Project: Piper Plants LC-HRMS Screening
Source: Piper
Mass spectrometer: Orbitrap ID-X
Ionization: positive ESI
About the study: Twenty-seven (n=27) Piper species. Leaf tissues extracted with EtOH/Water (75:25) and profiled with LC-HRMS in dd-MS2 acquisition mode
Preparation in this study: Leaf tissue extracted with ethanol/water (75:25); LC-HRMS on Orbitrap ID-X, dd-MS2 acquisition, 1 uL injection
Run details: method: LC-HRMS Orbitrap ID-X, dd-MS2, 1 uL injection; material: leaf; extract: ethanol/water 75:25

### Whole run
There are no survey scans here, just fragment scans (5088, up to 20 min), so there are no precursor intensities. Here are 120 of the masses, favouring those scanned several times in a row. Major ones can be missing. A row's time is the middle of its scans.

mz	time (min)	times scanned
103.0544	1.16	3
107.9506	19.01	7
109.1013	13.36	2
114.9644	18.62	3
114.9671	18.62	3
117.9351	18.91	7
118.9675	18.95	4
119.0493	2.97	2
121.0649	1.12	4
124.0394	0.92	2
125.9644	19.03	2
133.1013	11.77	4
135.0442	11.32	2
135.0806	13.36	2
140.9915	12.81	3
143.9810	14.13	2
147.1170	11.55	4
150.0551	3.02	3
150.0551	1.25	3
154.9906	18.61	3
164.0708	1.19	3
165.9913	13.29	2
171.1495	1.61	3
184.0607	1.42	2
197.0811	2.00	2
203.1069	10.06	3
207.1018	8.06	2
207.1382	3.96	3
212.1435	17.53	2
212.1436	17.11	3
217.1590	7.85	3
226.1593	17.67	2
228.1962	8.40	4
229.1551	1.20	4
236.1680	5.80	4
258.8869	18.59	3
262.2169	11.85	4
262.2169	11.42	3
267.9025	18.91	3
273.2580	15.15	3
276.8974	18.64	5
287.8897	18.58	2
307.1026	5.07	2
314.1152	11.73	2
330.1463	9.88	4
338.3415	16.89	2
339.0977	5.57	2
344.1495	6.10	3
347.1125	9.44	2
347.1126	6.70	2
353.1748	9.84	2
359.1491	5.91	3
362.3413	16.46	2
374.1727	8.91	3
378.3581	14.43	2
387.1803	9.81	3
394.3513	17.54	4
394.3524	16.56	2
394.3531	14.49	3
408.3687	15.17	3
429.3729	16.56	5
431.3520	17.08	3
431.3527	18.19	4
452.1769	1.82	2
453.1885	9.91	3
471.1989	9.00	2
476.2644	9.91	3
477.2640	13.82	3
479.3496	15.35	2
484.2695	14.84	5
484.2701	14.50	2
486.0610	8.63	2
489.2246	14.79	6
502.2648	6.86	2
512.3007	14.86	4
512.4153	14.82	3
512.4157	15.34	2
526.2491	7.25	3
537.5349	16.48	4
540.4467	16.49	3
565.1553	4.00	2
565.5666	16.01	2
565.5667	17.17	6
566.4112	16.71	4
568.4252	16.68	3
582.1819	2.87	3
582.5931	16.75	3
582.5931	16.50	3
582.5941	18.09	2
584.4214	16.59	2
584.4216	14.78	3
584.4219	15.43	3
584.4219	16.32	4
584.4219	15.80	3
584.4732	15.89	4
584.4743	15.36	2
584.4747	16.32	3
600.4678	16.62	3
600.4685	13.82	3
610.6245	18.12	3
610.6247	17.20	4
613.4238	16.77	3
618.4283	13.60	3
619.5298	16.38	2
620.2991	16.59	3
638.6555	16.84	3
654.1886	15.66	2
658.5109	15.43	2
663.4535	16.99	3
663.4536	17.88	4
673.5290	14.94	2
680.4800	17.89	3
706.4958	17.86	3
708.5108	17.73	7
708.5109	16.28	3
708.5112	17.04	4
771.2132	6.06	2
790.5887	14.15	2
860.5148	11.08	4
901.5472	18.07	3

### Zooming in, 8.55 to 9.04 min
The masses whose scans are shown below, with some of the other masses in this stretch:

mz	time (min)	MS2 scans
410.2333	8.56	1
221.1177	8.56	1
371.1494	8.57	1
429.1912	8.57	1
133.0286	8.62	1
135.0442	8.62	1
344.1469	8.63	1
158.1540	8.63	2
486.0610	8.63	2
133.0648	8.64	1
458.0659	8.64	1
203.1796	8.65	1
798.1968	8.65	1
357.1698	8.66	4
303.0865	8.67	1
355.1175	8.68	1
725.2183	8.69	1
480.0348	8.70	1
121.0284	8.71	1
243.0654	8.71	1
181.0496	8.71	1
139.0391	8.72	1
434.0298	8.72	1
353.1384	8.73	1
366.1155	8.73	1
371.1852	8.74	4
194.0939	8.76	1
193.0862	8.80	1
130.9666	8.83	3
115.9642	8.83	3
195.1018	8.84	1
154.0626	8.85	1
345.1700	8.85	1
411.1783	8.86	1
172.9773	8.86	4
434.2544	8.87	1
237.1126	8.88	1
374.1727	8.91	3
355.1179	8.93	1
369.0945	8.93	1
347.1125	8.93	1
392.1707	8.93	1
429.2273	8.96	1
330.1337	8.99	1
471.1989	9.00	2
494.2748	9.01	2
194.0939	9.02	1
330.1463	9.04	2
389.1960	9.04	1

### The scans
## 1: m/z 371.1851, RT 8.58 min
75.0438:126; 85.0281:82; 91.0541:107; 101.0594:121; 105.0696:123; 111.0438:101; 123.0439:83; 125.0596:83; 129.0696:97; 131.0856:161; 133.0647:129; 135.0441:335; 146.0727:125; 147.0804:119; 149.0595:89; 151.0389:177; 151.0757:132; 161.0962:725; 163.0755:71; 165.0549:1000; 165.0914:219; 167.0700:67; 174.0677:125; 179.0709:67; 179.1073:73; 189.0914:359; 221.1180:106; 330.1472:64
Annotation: Composition C22H27O5+; not identified further. Confidence 0.99.
Peak assignments: 221.1180: C13H17O3+ (C9H10O2 lost); 189.0914: C12H13O2+ (C10H14O3 lost); 179.1073: C11H15O2+ (C11H12O3 lost); 179.0709: C10H11O3+ (C12H16O2 lost); 174.0677: C11H10O2+•; 167.0700: C9H11O3+; 165.0914: C10H13O2+; 165.0549: C9H9O3+; 163.0755: C10H11O2+; 161.0962: C11H13O+; 151.0757: C9H11O2+; 151.0389: C8H7O3+; 149.0595: C9H9O2+; 147.0804: C10H11O+; 146.0727: C10H10O+•; 135.0441: C8H7O2+; 133.0647: C9H9O+; 131.0856: C10H11+; 129.0696: C10H9+; 125.0596: C7H9O2+; 123.0439: C7H7O2+; 111.0438: C6H7O2+; 105.0696: C8H9+; 101.0594: C5H9O2+; 91.0541: C7H7+; 85.0281: C4H5O2+; 75.0438: C3H7O2+

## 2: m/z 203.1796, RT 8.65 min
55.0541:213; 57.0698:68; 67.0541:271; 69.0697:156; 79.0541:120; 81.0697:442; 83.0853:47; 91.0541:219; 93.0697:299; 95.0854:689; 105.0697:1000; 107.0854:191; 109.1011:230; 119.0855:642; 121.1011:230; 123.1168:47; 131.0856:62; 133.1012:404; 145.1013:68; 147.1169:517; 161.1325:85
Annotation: Composition C15H23+; not identified further. Confidence 1.00.
Peak assignments: 161.1325: C12H17+ (C3H6 lost); 147.1169: C11H15+ (C4H8 lost); 145.1013: C11H13+ (C4H10 lost); 133.1012: C10H13+ (C5H10 lost); 131.0856: C10H11+ (C5H12 lost); 123.1168: C9H15+ (C6H8 lost); 121.1011: C9H13+ (C6H10 lost); 119.0855: C9H11+ (C6H12 lost); 109.1011: C8H13+ (C7H10 lost); 107.0854: C8H11+ (C7H12 lost); 105.0697: C8H9+ (C7H14 lost); 95.0854: C7H11+ (C8H12 lost); 93.0697: C7H9+ (C8H14 lost); 91.0541: C7H7+ (C8H16 lost); 83.0853: C6H11+ (C9H12 lost); 81.0697: C6H9+ (C9H14 lost); 79.0541: C6H7+ (C9H16 lost); 69.0697: C5H9+ (C10H14 lost); 67.0541: C5H7+ (C10H16 lost); 57.0698: C4H9+ (C11H14 lost); 55.0541: C4H7+ (C11H16 lost)

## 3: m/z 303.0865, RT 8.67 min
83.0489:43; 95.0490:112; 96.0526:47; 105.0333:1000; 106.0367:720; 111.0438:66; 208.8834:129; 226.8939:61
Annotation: Ion C16H15O6+, likely [M+H]+ of C16H14O6; structure open. Confidence 0.79.
Peak assignments: 111.0438: C6H7O2+ (C10H8O4 lost); 105.0333: C7H5O+ (C9H10O5 lost); 95.0490: C6H7O+; 83.0489: C5H7O+
Ranked candidates for C16H14O6 [M+H]+: 0.19 CC(=O)OC(C=C1C=CC(=O)O1)COC(=O)c1ccccc1; 0.81 other

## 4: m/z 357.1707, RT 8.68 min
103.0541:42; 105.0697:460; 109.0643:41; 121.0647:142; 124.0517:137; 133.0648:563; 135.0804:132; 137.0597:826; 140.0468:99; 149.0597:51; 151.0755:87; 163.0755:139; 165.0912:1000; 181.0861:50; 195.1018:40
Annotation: Composition C21H25O5+; not identified further. Confidence 0.93.
Peak assignments: 195.1018: C11H15O3+ (C10H10O2 lost); 181.0861: C10H13O3+ (C11H12O2 lost); 165.0912: C10H13O2+ (C11H12O3 lost); 163.0755: C10H11O2+ (C11H14O3 lost); 151.0755: C9H11O2+; 149.0597: C9H9O2+; 137.0597: C8H9O2+; 135.0804: C9H11O+; 133.0648: C9H9O+; 124.0517: C7H8O2+•; 121.0647: C8H9O+; 109.0643: C7H9O+; 105.0697: C8H9+; 103.0541: C8H7+

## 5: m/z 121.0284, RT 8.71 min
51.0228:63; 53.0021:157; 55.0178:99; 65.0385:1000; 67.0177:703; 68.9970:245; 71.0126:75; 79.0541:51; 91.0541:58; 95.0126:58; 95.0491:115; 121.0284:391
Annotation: Composition C7H5O2+; not identified further. Confidence 1.00.
Peak assignments: 121.0284: precursor; 95.0126: C5H3O2+ (C2H2 lost); 71.0126: C3H3O2+ (C4H2 lost); 68.9970: C3HO2+ (C4H4 lost); 67.0177: C4H3O+ (C3H2O lost); 65.0385: C5H5+ (C2O2 lost); 55.0178: C3H3O+ (C4H2O lost); 53.0021: C3HO+ (C4H4O lost); 51.0228: C4H3+ (C3H2O2 lost)

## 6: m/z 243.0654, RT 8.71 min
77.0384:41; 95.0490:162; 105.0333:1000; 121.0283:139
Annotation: Ion C14H11O4+, likely [M+H]+ of C14H10O4; structure open. Confidence 1.00.
Peak assignments: 121.0283: C7H5O2+ (C7H6O2 lost); 105.0333: C7H5O+ (C7H6O3 lost); 95.0490: C6H7O+ (C8H4O3 lost); 77.0384: C6H5+ (C8H6O4 lost)
Ranked candidates for C14H10O4 [M+H]+: 0.26 Benzoyl peroxide, O=C(OOC(=O)c1ccccc1)c1ccccc1; 0.09 2-benzoyloxybenzoic acid, O=C(Oc1ccccc1C(=O)O)c1ccccc1; 0.04 (3-phenyldioxiran-3-yl) benzoate, O=C(OC1(c2ccccc2)OO1)c1ccccc1; 0.61 other

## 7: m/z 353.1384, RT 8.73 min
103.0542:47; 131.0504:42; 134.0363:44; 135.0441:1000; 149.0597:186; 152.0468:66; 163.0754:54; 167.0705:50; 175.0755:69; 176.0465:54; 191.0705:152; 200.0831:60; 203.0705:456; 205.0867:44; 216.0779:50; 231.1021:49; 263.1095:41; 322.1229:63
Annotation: Composition C21H21O5+; not identified further. Confidence 0.92.
Peak assignments: 231.1021: C14H15O3+ (C7H6O2 lost); 205.0867: C12H13O3+ (C9H8O2 lost); 203.0705: C12H11O3+ (C9H10O2 lost); 191.0705: C11H11O3+ (C10H10O2 lost); 175.0755: C11H11O2+ (C10H10O3 lost); 167.0705: C9H11O3+ (C12H10O2 lost); 163.0754: C10H11O2+ (C11H10O3 lost); 149.0597: C9H9O2+; 135.0441: C8H7O2+; 103.0542: C8H7+

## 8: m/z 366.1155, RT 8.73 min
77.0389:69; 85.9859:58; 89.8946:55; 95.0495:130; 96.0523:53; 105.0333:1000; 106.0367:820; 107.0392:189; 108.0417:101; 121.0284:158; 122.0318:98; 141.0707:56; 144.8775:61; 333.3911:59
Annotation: Small ions: 95.0495 C6H7O+, 77.0389 C6H5+.

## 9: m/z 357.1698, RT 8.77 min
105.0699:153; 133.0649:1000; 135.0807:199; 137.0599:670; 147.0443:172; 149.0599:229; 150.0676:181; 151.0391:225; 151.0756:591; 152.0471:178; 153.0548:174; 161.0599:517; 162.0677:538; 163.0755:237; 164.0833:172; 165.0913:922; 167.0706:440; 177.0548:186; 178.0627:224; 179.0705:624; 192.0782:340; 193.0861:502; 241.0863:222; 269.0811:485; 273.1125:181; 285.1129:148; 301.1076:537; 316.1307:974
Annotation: Composition C21H25O5+; not identified further. Confidence 1.00.
Peak assignments: 316.1307: C18H20O5+•; 301.1076: C17H17O5+ (C4H8 lost); 285.1129: C17H17O4+ (C4H8O lost); 273.1125: C16H17O4+ (C5H8O lost); 269.0811: C16H13O4+ (C5H12O lost); 241.0863: C15H13O3+ (C6H12O2 lost); 193.0861: C11H13O3+ (C10H12O2 lost); 192.0782: C11H12O3+•; 179.0705: C10H11O3+ (C11H14O2 lost); 178.0627: C10H10O3+•; 177.0548: C10H9O3+ (C11H16O2 lost); 167.0706: C9H11O3+ (C12H14O2 lost); 165.0913: C10H13O2+ (C11H12O3 lost); 164.0833: C10H12O2+•; 163.0755: C10H11O2+ (C11H14O3 lost); 162.0677: C10H10O2+•; 161.0599: C10H9O2+ (C11H16O3 lost); 153.0548: C8H9O3+; 152.0471: C8H8O3+•; 151.0756: C9H11O2+; 151.0391: C8H7O3+; 150.0676: C9H10O2+•; 149.0599: C9H9O2+; 147.0443: C9H7O2+; 137.0599: C8H9O2+; 135.0807: C9H11O+; 133.0649: C9H9O+; 105.0699: C8H9+

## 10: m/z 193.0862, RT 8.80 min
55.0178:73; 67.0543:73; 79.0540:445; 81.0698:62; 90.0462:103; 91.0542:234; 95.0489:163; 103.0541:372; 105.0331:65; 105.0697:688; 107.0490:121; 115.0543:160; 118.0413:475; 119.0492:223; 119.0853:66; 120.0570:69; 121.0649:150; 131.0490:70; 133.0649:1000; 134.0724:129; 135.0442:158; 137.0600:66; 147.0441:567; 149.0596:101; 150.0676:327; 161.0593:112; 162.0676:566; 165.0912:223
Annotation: Composition C11H13O3+; not identified further. Confidence 1.00.
Peak assignments: 165.0912: C10H13O2+ (CO lost); 162.0676: C10H10O2+•; 161.0593: C10H9O2+ (CH4O lost); 150.0676: C9H10O2+•; 149.0596: C9H9O2+ (C2H4O lost); 147.0441: C9H7O2+ (C2H6O lost); 137.0600: C8H9O2+ (C3H4O lost); 135.0442: C8H7O2+ (C3H6O lost); 134.0724: C9H10O+•; 133.0649: C9H9O+ (C2H4O2 lost); 131.0490: C9H7O+ (C2H6O2 lost); 121.0649: C8H9O+ (C3H4O2 lost); 119.0853: C9H11+ (C2H2O3 lost); 119.0492: C8H7O+ (C3H6O2 lost); 118.0413: C8H6O+•; 115.0543: C9H7+ (C2H6O3 lost); 107.0490: C7H7O+ (C4H6O2 lost); 105.0697: C8H9+ (C3H4O3 lost); 105.0331: C7H5O+ (C4H8O2 lost); 103.0541: C8H7+ (C3H6O3 lost); 95.0489: C6H7O+ (C5H6O2 lost); 91.0542: C7H7+ (C4H6O3 lost); 90.0462: C7H6+•; 81.0698: C6H9+ (C5H4O3 lost); 79.0540: C6H7+ (C5H6O3 lost); 67.0543: C5H7+ (C6H6O3 lost); 55.0178: C3H3O+ (C8H10O2 lost)

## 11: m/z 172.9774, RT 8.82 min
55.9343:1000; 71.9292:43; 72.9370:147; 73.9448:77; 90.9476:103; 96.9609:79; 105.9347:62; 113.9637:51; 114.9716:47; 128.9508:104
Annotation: Likely inorganic or metal-containing ion. Confidence 0.80.

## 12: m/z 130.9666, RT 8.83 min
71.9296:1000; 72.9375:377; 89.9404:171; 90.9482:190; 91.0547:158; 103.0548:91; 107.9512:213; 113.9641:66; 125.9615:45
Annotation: Likely inorganic or metal-containing ion. Confidence 0.80.

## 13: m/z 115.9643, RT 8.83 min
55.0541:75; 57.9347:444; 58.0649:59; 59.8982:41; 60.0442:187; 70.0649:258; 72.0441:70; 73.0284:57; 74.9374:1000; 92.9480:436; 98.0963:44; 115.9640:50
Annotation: Reads as nickel adduct ion (NiC2H4NO+). Confidence 0.86.

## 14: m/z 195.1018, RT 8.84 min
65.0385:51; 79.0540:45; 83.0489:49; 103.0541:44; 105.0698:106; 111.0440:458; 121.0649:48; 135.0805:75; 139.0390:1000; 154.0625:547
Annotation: Composition C11H15O3+; not identified further. Confidence 1.00. Class: Phenols.
Peak assignments: 154.0625: C8H10O3+•; 139.0390: C7H7O3+ (C4H8 lost); 135.0805: C9H11O+ (C2H4O2 lost); 121.0649: C8H9O+ (C3H6O2 lost); 111.0440: C6H7O2+ (C5H8O lost); 105.0698: C8H9+ (C3H6O3 lost); 103.0541: C8H7+ (C3H8O3 lost); 83.0489: C5H7O+ (C6H8O2 lost); 79.0540: C6H7+ (C5H8O3 lost); 65.0385: C5H5+ (C6H10O3 lost)

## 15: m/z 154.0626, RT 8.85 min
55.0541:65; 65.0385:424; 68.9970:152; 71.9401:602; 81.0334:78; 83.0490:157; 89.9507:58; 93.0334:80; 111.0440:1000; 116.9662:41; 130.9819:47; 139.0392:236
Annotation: Small ions: 139.0392 C7H7O3+, 111.0440 C6H7O2+, 93.0334 C6H5O+, 83.0490 C5H7O+, 81.0334 C5H5O+, 65.0385 C5H5+, 55.0541 C4H7+.

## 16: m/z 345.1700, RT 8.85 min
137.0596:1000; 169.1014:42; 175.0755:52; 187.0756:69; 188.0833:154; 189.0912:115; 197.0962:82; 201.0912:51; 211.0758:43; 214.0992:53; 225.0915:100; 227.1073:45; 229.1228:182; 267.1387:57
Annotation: Composition C20H25O5+; not identified further. Confidence 0.99.
Peak assignments: 267.1387: C18H19O2+ (C2H6O3 lost); 229.1228: C15H17O2+ (C5H8O3 lost); 227.1073: C15H15O2+ (C5H10O3 lost); 225.0915: C15H13O2+ (C5H12O3 lost); 211.0758: C14H11O2+ (C6H14O3 lost); 201.0912: C13H13O2+ (C7H12O3 lost); 197.0962: C14H13O+ (C6H12O4 lost); 189.0912: C12H13O2+ (C8H12O3 lost); 188.0833: C12H12O2+•; 187.0756: C12H11O2+ (C8H14O3 lost); 175.0755: C11H11O2+ (C9H14O3 lost); 169.1014: C13H13+ (C7H12O5 lost); 137.0596: C8H9O2+

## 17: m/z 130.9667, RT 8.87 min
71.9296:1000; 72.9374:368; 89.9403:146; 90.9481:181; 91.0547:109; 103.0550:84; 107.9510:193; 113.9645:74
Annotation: Likely inorganic or metal-containing ion. Confidence 0.80.

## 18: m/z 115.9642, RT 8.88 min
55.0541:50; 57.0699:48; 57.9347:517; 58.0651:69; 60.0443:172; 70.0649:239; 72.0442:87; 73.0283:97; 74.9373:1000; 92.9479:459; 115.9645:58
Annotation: Reads as nickel adduct ion (NiC2H4NO+). Confidence 0.86.

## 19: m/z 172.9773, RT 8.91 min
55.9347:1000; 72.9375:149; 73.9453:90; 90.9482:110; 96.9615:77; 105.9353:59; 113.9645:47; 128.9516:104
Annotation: Likely inorganic or metal-containing ion. Confidence 0.80.

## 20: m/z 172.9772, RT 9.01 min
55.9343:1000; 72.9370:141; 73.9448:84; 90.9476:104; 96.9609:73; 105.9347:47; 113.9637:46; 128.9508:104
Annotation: Likely inorganic or metal-containing ion. Confidence 0.80.

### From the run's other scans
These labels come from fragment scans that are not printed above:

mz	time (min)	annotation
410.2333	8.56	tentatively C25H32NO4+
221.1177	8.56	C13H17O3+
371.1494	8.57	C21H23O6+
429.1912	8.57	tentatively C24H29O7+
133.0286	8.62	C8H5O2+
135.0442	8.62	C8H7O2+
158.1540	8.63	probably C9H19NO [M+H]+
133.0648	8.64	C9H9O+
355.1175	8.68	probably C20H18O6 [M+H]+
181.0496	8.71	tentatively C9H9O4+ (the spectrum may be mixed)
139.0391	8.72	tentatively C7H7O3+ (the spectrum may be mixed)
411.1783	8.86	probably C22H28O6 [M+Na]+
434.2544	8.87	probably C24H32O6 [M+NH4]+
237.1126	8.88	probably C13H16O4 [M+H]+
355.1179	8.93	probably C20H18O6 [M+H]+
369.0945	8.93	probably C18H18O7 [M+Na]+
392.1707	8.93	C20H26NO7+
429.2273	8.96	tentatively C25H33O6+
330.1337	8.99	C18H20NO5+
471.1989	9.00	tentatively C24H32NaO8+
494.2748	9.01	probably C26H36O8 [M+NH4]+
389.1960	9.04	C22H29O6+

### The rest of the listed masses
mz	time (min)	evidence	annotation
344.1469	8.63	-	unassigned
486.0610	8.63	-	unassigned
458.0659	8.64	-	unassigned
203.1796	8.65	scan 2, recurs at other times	C15H23+ (perhaps background, or a peak's tail)
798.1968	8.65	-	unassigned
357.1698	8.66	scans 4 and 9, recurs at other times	C21H25O5+ (perhaps background, or a peak's tail)
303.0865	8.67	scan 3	probably C16H14O6 [M+H]+
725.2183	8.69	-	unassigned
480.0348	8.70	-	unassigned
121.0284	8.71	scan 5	C7H5O2+
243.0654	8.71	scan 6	probably C14H10O4 [M+H]+
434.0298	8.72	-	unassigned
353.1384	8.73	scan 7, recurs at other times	C21H21O5+ (perhaps background, or a peak's tail)
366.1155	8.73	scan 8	unassigned
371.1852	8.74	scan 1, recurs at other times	C22H27O5+ (perhaps background, or a peak's tail)
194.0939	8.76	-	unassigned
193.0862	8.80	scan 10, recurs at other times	C11H13O3+ (perhaps background, or a peak's tail)
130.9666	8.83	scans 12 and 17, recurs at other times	probably an inorganic or metal-containing ion (perhaps background, or a peak's tail)
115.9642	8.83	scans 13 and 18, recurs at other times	probably a nickel adduct ion (perhaps background, or a peak's tail)
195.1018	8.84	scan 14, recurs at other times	C11H15O3+ (perhaps background, or a peak's tail)
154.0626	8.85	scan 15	unassigned
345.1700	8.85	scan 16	C20H25O5+
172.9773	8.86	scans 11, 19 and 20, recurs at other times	probably an inorganic or metal-containing ion (perhaps background, or a peak's tail)
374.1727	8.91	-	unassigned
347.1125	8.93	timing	probably [M+H]+ of the molecule that gives 369.0945 (C18H18O7)
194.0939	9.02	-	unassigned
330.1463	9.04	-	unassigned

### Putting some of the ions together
- At 8.93 min, 2 masses probably come from one molecule, C18H18O7: 369.0945 [M+Na]+ and 347.1125 [M+H]+.